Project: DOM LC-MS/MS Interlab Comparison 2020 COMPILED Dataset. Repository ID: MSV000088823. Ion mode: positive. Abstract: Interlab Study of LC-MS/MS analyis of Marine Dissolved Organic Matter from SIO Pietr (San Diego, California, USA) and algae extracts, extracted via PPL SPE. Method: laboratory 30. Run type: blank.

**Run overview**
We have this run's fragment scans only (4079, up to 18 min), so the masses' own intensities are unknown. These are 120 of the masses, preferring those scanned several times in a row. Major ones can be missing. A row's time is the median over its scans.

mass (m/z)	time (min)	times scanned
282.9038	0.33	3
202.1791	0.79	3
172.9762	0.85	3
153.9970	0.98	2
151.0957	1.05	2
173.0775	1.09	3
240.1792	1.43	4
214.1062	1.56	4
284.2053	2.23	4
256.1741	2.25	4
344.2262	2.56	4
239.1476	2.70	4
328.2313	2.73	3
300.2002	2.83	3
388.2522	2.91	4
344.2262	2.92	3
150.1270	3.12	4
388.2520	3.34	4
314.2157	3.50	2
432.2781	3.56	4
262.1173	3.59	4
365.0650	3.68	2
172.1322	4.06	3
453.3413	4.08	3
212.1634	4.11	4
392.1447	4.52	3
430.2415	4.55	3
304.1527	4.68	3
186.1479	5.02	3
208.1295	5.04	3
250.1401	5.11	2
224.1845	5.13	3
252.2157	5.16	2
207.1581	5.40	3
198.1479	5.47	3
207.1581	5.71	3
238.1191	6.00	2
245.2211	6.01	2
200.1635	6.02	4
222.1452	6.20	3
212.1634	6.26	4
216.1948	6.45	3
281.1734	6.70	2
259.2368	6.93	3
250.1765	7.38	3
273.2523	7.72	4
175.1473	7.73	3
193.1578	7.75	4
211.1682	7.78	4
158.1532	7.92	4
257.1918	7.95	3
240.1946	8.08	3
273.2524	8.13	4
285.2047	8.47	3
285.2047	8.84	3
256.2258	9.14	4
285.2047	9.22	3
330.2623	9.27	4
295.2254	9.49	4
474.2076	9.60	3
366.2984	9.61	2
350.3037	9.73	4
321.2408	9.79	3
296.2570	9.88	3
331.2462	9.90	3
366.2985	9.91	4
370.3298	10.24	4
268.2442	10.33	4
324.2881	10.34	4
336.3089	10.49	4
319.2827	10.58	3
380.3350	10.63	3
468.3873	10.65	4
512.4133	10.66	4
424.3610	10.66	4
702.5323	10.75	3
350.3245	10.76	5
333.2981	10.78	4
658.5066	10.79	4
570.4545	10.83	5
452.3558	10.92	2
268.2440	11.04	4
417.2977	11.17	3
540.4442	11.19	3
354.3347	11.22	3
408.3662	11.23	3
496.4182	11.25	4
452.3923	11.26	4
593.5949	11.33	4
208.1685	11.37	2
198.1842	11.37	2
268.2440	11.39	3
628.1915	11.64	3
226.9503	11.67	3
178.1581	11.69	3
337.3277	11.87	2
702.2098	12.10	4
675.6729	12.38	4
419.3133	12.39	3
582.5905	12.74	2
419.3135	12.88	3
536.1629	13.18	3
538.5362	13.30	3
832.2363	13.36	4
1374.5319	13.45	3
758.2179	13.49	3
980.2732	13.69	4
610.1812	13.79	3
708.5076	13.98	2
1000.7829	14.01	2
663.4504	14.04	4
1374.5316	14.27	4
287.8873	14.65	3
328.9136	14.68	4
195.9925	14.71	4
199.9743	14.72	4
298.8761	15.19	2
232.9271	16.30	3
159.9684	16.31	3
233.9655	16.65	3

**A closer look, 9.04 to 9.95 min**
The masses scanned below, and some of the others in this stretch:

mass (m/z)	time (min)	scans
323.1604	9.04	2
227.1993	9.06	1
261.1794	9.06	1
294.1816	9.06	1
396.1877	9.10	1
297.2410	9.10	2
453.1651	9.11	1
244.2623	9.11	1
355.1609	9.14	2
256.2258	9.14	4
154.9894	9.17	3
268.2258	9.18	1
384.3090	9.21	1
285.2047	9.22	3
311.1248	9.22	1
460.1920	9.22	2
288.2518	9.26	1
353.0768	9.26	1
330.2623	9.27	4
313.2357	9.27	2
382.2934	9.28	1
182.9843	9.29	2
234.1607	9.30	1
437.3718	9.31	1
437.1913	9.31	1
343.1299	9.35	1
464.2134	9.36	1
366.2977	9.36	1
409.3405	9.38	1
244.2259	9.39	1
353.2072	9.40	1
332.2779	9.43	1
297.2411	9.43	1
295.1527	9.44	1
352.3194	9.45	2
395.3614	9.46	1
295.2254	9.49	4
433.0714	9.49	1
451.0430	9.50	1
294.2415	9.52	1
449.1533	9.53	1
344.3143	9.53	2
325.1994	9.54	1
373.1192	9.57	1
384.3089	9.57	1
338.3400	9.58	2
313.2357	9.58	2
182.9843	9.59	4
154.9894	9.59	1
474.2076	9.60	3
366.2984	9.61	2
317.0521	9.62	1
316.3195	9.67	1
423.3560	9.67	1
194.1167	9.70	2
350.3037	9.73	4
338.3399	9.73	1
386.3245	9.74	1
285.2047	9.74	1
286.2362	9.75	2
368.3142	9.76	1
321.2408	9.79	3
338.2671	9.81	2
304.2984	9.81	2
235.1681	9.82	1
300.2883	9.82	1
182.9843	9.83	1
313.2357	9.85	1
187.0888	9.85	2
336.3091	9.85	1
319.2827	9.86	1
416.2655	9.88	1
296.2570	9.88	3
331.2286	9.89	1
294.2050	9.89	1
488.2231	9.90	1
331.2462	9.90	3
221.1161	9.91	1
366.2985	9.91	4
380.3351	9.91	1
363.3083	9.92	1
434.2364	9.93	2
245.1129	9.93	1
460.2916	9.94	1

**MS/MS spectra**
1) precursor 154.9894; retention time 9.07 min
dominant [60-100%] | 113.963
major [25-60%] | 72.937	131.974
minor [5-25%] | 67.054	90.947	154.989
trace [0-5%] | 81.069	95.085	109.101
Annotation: Reads as inorganic or metal-containing ion. (p = 0.80)

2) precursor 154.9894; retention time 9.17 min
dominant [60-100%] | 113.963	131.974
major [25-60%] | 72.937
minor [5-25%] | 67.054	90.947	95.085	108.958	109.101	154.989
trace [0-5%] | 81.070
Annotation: Reads as inorganic or metal-containing ion. (p = 0.80)

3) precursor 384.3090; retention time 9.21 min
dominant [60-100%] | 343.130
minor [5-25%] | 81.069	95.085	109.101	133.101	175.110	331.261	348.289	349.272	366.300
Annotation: Ion formula probably C22H42NO4+. Some main peaks are unassigned, so the spectrum may be mixed.

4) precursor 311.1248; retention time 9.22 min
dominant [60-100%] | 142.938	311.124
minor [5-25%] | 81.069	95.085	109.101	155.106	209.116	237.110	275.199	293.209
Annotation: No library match. No formula scored well. Small ions: 155.106 C9H15O2+, 109.101 C8H13+, 95.085 C7H11+, 81.069 C6H9+.

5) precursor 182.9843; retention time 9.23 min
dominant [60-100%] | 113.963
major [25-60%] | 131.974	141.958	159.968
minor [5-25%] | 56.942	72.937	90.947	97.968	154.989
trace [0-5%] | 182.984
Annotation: Reads as inorganic or metal-containing ion. (p = 0.80)

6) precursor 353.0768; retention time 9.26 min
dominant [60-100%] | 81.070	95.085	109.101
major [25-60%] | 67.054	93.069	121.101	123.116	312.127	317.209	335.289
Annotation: Likely formula C18H18O5 ([M+K]+, ion C18H18KO5+). (p = 0.74).
Assigned peaks: 67.054 C5H7+ | 81.070 C6H9+ | 93.069 C7H9+ | 95.085 C7H11+ | 109.101 C8H13+ | 121.101 C9H13+

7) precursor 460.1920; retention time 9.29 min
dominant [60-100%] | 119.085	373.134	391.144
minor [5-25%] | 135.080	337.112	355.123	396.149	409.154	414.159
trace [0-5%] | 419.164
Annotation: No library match. No formula scored well. Small ions: 135.080 C9H11O+, 119.085 C9H11+.

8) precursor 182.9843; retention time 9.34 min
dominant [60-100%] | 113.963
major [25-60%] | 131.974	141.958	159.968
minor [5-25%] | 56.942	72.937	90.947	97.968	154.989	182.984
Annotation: Reads as inorganic or metal-containing ion. (p = 0.80)

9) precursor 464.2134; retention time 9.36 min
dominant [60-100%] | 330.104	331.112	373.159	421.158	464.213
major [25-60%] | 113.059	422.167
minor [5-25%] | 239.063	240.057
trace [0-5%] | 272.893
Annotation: Likely formula C30H29N3S ([M+H]+, ion C30H30N3S+). (p = 0.77).
Assigned peaks: 239.063 C14H11N2S+ | 240.057 C13H10N3S+ | 330.104 C20H16N3S+ | 331.112 C20H17N3S+• | 373.159 C23H23N3S+• | 421.158 C27H23N3S+• | 422.167 C27H24N3S+ loss of C3H6 | 464.213 precursor

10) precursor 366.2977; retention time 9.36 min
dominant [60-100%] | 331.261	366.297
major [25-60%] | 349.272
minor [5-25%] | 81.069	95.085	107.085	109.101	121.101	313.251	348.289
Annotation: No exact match. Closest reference: 12-Ketolithocholic acid, CC(CCC(=O)O)C1CCC2C3CCC4CC(O)CCC4(C)C3CC(=O)C12C ([M+NH4]+ 408.3108), shifted by -42.0106 (-C2H2O). 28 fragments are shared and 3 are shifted. Formula C22H36O3, [M+NH4]+. The formula is firmer than the structure.
Assigned peaks: 81.069 C6H9+ | 95.085 C7H11+ | 107.085 C8H11+ | 109.101 C8H13+ | 121.101 C9H13+ | 313.251 C22H33O+ loss of 2 H2O + NH3 | 331.261 C22H35O2+ loss of H2O + NH3 | 349.272 C22H37O3+ loss of NH3 | 366.297 precursor

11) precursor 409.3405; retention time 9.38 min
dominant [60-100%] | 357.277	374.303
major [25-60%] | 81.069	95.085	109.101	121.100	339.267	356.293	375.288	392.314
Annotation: Ion formula probably C24H45N2O3+. (p = 0.81).
Assigned peaks: 81.069 C6H9+ | 95.085 C7H11+ | 109.101 C8H13+ | 121.100 C9H13+ | 356.293 C24H38NO+ loss of 2 H2O + NH3 | 374.303 C24H40NO2+ loss of H2O + NH3 | 392.314 C24H42NO3+ loss of NH3

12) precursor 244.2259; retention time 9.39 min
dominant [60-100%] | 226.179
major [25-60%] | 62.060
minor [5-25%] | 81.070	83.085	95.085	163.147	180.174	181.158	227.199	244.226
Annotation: Fragments are those of a N-acylethanolamine. Mass fits NAE 12:0, C14H29NO2, as [M+H]+.
Assigned peaks: 62.060 C2H8NO+ | 81.070 C6H9+ | 83.085 C6H11+ | 95.085 C7H11+ | 163.147 C12H19+ | 180.174 C12H22N+ | 181.158 C12H21O+ | 227.199 C14H27O2+ loss of NH3 | 244.226 precursor

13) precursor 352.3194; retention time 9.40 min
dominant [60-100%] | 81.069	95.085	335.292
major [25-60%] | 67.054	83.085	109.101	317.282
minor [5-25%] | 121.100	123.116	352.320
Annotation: A weak lead: FA 22:3, C22H38O2, [M+NH4]+. (p = 0.50).
Assigned peaks: 67.054 C5H7+ | 81.069 C6H9+ | 83.085 C6H11+ | 95.085 C7H11+ | 109.101 C8H13+ | 121.100 C9H13+ | 123.116 C9H15+ | 317.282 C22H37O+ loss of H2O + NH3 | 335.292 C22H39O2+ loss of NH3 | 352.320 precursor

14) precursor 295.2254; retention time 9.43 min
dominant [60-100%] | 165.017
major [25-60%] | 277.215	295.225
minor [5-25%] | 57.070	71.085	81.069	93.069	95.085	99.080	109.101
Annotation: The ion is C18H31O3+. Some main peaks are unassigned, so the spectrum may be mixed.

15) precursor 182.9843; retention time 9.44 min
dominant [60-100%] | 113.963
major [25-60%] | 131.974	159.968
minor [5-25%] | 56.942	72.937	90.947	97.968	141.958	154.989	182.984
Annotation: Reads as inorganic or metal-containing ion. (p = 0.80)

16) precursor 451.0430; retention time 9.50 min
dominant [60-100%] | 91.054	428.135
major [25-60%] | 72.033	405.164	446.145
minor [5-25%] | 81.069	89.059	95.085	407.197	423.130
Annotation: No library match. No formula scored well. Small ions: 95.085 C7H11+, 91.054 C7H7+, 89.059 C4H9O2+, 81.069 C6H9+. Commonly read as 91.054 (benzyl or tropylium), 89.059 (polyethylene glycol unit), though other structures fit.

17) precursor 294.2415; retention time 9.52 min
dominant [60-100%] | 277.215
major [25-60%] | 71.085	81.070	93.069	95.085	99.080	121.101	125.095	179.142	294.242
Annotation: The ion is C18H32NO2+. (p = 0.99).
Assigned peaks: 71.085 C5H11+ | 81.070 C6H9+ | 93.069 C7H9+ | 95.085 C7H11+ | 99.080 C6H11O+ | 121.101 C9H13+ | 125.095 C8H13O+ | 179.142 C12H19O+ | 277.215 C18H29O2+ loss of NH3 | 294.242 precursor

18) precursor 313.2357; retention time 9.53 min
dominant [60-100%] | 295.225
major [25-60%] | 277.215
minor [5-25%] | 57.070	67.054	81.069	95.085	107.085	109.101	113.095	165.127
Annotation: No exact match. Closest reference: FA 18:2;O3 ([M+H-H2O]+ 311.2217), shifted by +2.0157 (+H2). (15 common, 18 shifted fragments) Ion formula C18H33O4+. Treat the relationship as a lead only.
Assigned peaks: 57.070 C4H9+ | 67.054 C5H7+ | 81.069 C6H9+ | 95.085 C7H11+ | 107.085 C8H11+ | 109.101 C8H13+ | 113.095 C7H13O+ | 165.127 C11H17O+ | 277.215 C18H29O2+ loss of 2 H2O | 295.225 C18H31O3+ loss of H2O

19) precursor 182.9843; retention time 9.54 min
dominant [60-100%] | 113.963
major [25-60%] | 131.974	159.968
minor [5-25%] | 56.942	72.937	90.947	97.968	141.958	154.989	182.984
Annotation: Reads as inorganic or metal-containing ion. (p = 0.80)

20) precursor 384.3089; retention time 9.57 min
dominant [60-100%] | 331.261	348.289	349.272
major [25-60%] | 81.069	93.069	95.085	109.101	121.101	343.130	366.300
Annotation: The ion is C22H42NO4+. (p = 1.00).
Assigned peaks: 81.069 C6H9+ | 93.069 C7H9+ | 95.085 C7H11+ | 109.101 C8H13+ | 121.101 C9H13+ | 331.261 C22H35O2+ loss of 2 H2O + NH3 | 349.272 C22H37O3+ loss of H2O + NH3

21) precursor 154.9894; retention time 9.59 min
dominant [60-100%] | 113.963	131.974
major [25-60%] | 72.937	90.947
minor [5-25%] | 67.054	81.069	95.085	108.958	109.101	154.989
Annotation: Reads as inorganic or metal-containing ion. (p = 0.80)

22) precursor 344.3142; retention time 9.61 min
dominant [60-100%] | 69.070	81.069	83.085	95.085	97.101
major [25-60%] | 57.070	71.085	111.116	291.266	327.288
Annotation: The ion is C20H42NO3+. (p = 1.00).
Assigned peaks: 57.070 C4H9+ | 69.070 C5H9+ | 71.085 C5H11+ | 81.069 C6H9+ | 83.085 C6H11+ | 95.085 C7H11+ | 97.101 C7H13+ | 111.116 C8H15+ | 291.266 C20H35O+ loss of 2 H2O + NH3 | 327.288 C20H39O3+ loss of NH3

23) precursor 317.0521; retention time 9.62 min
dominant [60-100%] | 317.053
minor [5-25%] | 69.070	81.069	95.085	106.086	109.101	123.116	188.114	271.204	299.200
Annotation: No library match. No formula scored well. Small ions: 109.101 C8H13+, 106.086 C4H12NO2+, 95.085 C7H11+, 81.069 C6H9+, 69.070 C5H9+.

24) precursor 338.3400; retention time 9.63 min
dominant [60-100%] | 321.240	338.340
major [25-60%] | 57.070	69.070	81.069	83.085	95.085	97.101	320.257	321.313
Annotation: Likely formula C22H43NO ([M+H]+, ion C22H44NO+). (p = 1.00).
Assigned peaks: 57.070 C4H9+ | 69.070 C5H9+ | 81.069 C6H9+ | 83.085 C6H11+ | 95.085 C7H11+ | 97.101 C7H13+ | 321.313 C22H41O+ loss of NH3 | 338.340 precursor

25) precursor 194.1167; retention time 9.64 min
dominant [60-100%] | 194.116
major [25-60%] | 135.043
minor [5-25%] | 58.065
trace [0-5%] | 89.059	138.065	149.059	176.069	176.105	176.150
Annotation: Likely formula C11H16NO2 ([M]+, ion C11H16NO2+). (p = 0.84).
Assigned peaks: 58.065 C3H8N+ | 135.043 C8H7O2+ loss of C3H9N | 149.059 C9H9O2+ loss of C2H7N | 176.105 C11H14NO+ loss of H2O | 194.116 precursor
Chance of each structure for C11H16NO2 [M]+: (4-carboxyphenyl)methyl-trimethylazanium, C[N+](C)(C)Cc1ccc(C(=O)O)cc1 (0.51) | (3-carboxyphenyl)methyl-trimethylazanium, C[N+](C)(C)Cc1cccc(C(=O)O)c1 (0.06) | none of these (0.43)

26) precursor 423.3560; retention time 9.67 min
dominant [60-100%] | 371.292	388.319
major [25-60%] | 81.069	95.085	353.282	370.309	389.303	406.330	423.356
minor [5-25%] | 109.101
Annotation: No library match. Ranked ion formulas (unconfirmed): C25H47N2O3+ 0.96. Top candidate: [M+H]+ of C25H46N2O3. If C25H47N2O3+: peaks explained: 406.330 C25H44NO3+, 388.319 C25H42NO2+, 370.309 C25H40NO+, 109.101 C8H13+, 95.085 C7H11+, 81.069 C6H9+. Precursor loses NH3 to 406.330, H2O + NH3 to 388.319.

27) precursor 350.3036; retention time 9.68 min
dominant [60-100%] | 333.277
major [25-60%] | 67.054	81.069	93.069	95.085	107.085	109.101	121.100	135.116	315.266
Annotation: The ion is C22H40NO2+. (p = 1.00).
Assigned peaks: 67.054 C5H7+ | 81.069 C6H9+ | 93.069 C7H9+ | 95.085 C7H11+ | 107.085 C8H11+ | 109.101 C8H13+ | 121.100 C9H13+ | 135.116 C10H15+ | 315.266 C22H35O+ loss of H2O + NH3 | 333.277 C22H37O2+ loss of NH3

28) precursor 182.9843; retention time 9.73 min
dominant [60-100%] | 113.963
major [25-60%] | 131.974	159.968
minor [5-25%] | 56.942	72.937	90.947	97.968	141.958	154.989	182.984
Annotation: Reads as inorganic or metal-containing ion. (p = 0.80)

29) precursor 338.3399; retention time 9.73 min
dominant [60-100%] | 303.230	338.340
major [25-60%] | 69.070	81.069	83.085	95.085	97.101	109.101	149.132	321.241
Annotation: Likely formula C22H43NO ([M+H]+, ion C22H44NO+). (p = 1.00).
Assigned peaks: 69.070 C5H9+ | 81.069 C6H9+ | 83.085 C6H11+ | 95.085 C7H11+ | 97.101 C7H13+ | 109.101 C8H13+ | 149.132 C11H17+ | 338.340 precursor

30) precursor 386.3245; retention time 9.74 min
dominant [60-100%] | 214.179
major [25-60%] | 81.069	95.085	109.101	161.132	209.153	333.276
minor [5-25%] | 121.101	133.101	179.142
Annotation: The ion is C22H44NO4+. (p = 0.92).
Assigned peaks: 81.069 C6H9+ | 95.085 C7H11+ | 109.101 C8H13+ | 121.101 C9H13+ | 133.101 C10H13+ | 161.132 C12H17+ | 179.142 C12H19O+ | 209.153 C13H21O2+ | 214.179 C12H24NO2+ | 333.276 C22H37O2+ loss of 2 H2O + NH3

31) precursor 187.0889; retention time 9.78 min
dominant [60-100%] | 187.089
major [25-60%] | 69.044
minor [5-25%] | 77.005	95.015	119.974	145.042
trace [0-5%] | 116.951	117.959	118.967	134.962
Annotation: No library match. No formula scored well. Precursor loses C3H6 to 145.042. Small ions: 69.044 C3H5N2+.

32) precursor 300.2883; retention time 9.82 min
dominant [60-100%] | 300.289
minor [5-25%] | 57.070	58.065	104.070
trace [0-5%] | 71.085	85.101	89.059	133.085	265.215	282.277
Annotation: The ion is C18H38NO2+. (p = 1.00).
Assigned peaks: 57.070 C4H9+ | 58.065 C3H8N+ | 71.085 C5H11+ | 85.101 C6H13+ | 104.070 C4H10NO2+ | 282.277 C18H36NO+ loss of H2O | 300.289 precursor

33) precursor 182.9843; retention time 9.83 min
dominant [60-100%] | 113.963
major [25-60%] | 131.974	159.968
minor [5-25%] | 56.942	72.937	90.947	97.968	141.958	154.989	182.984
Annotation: Reads as inorganic or metal-containing ion. (p = 0.80)

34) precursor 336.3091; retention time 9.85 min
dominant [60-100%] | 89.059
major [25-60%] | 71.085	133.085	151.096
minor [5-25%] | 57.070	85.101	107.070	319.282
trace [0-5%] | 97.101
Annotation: [M+NH4]+ of C18H38O4: Triethylene Glycol Monododecyl Ether, CCCCCCCCCCCCOCCOCCOCCO, or an isomer much like it. (p = 0.97).
Assigned peaks: 57.070 C4H9+ | 71.085 C5H11+ | 85.101 C6H13+ | 107.070 C4H11O3+ | 151.096 C6H15O4+ | 319.282 C18H39O4+ loss of NH3
Chance of each structure for C18H38O4 [M+NH4]+: Triethylene Glycol Monododecyl Ether, CCCCCCCCCCCCOCCOCCOCCO (0.39) | 2-[2-[2-(10-methylundecoxy)ethoxy]ethoxy]ethanol, CC(C)CCCCCCCCCOCCOCCOCCO (0.03) | none of these (0.58)

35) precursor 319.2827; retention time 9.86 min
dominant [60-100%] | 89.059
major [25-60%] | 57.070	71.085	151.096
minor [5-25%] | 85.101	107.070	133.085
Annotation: Appears at about the same time as scan 34, and the two masses fit one molecule, C18H38O4, as [M+NH4]+ there and [M+H]+ here. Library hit: Triethylene Glycol Monododecyl Ether; C18H38O4; [M+H]+; CCCCCCCCCCCCOCCOCCOCCO. Chain isomers are possible.
Assigned peaks: 57.070 C4H9+ | 71.085 C5H11+ | 85.101 C6H13+ | 107.070 C4H11O3+ | 151.096 C6H15O4+

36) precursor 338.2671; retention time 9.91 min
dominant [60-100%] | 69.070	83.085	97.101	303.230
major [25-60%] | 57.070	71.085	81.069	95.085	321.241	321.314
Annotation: The ion is C20H36NO3+. (p = 0.99).
Assigned peaks: 57.070 C4H9+ | 69.070 C5H9+ | 71.085 C5H11+ | 81.069 C6H9+ | 83.085 C6H11+ | 95.085 C7H11+ | 97.101 C7H13+ | 303.230 C20H31O2+ loss of H2O + NH3 | 321.241 C20H33O3+ loss of NH3

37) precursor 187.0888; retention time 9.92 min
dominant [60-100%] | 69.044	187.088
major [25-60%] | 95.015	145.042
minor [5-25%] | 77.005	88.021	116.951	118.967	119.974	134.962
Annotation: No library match. No formula scored well. Precursor loses C3H6 to 145.042. Small ions: 69.044 C3H5N2+.

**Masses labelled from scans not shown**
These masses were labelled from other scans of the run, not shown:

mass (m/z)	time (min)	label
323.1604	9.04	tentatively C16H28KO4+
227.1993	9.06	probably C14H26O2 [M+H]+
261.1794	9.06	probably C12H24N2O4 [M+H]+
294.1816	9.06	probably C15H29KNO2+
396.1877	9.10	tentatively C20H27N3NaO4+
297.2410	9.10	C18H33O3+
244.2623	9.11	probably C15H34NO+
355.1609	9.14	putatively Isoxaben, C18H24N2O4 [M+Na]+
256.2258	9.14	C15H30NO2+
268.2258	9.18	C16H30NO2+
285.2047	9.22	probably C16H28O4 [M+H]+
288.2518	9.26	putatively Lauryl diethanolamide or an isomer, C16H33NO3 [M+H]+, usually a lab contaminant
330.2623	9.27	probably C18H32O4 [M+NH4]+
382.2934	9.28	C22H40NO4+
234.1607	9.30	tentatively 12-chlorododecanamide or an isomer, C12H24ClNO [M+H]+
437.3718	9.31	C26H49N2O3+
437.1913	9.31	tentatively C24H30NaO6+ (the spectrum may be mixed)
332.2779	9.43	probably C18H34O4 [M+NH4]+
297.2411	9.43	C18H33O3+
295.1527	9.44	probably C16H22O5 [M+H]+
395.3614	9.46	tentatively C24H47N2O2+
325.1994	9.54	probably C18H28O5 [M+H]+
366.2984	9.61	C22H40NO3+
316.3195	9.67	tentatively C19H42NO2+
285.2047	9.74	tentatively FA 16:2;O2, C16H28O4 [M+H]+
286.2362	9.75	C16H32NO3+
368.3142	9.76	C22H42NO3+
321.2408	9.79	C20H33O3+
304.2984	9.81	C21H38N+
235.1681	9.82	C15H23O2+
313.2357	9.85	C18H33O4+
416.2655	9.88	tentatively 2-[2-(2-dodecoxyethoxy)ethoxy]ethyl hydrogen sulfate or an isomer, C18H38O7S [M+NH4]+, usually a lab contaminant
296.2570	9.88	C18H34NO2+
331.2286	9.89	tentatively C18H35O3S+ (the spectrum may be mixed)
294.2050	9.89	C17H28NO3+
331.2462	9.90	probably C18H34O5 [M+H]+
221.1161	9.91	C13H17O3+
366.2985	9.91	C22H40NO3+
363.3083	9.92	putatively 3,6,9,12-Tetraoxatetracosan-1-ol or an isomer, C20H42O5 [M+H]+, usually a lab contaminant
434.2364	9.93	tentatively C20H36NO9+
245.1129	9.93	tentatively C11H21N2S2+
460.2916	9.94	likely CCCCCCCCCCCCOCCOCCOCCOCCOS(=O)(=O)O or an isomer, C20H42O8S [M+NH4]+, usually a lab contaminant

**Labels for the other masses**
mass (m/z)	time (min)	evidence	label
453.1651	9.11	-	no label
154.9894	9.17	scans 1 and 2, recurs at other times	probably an inorganic or metal-containing ion (perhaps background, or a peak's tail)
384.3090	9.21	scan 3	tentatively C22H42NO4+ (the spectrum may be mixed)
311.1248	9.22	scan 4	no label
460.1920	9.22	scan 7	no label
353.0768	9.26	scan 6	probably C18H18O5 [M+K]+
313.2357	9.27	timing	probably [M+H]+ of the molecule that gives 330.2623 (C18H32O4)
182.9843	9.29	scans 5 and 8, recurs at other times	probably an inorganic or metal-containing ion (perhaps background, or a peak's tail)
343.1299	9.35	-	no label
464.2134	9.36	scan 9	probably C30H29N3S [M+H]+
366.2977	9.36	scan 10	probably C22H36O3 [M+NH4]+
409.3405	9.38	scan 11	tentatively C24H45N2O3+
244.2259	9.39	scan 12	NAE 12:0, C14H29NO2 [M+H]+
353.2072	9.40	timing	probably [M+K]+ of the molecule that gives 332.2779 (C18H34O4)
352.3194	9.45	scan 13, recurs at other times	tentatively FA 22:3, C22H38O2 [M+NH4]+ (perhaps background, or a peak's tail)
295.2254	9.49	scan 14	probably C18H31O3+ (the spectrum may be mixed)
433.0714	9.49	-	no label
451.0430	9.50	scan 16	no label
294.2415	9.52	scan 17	C18H32NO2+
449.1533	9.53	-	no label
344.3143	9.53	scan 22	C20H42NO3+
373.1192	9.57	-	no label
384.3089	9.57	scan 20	C22H42NO4+
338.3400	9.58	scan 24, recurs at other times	probably C22H43NO [M+H]+ (perhaps background, or a peak's tail)
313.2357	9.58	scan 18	C18H33O4+
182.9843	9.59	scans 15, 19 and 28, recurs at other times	probably an inorganic or metal-containing ion (perhaps background, or a peak's tail)
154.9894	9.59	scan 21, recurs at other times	probably an inorganic or metal-containing ion (perhaps background, or a peak's tail)
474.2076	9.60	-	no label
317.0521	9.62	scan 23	no label
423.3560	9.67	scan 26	no label
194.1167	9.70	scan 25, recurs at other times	probably C11H16NO2 [M]+ (perhaps background, or a peak's tail)
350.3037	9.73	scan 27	C22H40NO2+
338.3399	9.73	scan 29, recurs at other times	probably C22H43NO [M+H]+ (perhaps background, or a peak's tail)
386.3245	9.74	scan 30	C22H44NO4+
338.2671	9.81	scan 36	C20H36NO3+
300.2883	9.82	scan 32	C18H38NO2+
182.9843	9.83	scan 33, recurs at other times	probably an inorganic or metal-containing ion (perhaps background, or a peak's tail)
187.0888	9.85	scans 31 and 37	no label
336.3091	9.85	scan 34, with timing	probably [M+NH4]+ of the molecule that gives 319.2827 (putatively Triethylene Glycol Monododecyl Ether or an isomer), usually a lab contaminant
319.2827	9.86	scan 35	putatively Triethylene Glycol Monododecyl Ether or an isomer, C18H38O4 [M+H]+, usually a lab contaminant
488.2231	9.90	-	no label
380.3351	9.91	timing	probably [M+NH4]+ of the molecule that gives 363.3083 (putatively 3,6,9,12-Tetraoxatetracosan-1-ol or an isomer), usually a lab contaminant

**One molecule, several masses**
- At 9.27 min, 2 masses probably come from one molecule, C18H32O4: 330.2623 [M+NH4]+ and 313.2357 [M+H]+.
- At 9.43 min, 2 masses probably come from one molecule, C18H34O4: 332.2779 [M+NH4]+ and 353.2072 [M+K]+.
- At 9.86 min, 2 masses probably come from one molecule, putatively Triethylene Glycol Monododecyl Ether or an isomer (C18H38O4), usually a lab contaminant: 319.2827 [M+H]+ and 336.3091 [M+NH4]+.
- At 9.92 min, 2 masses probably come from one molecule, putatively 3,6,9,12-Tetraoxatetracosan-1-ol or an isomer (C20H42O5), usually a lab contaminant: 363.3083 [M+H]+ and 380.3351 [M+NH4]+.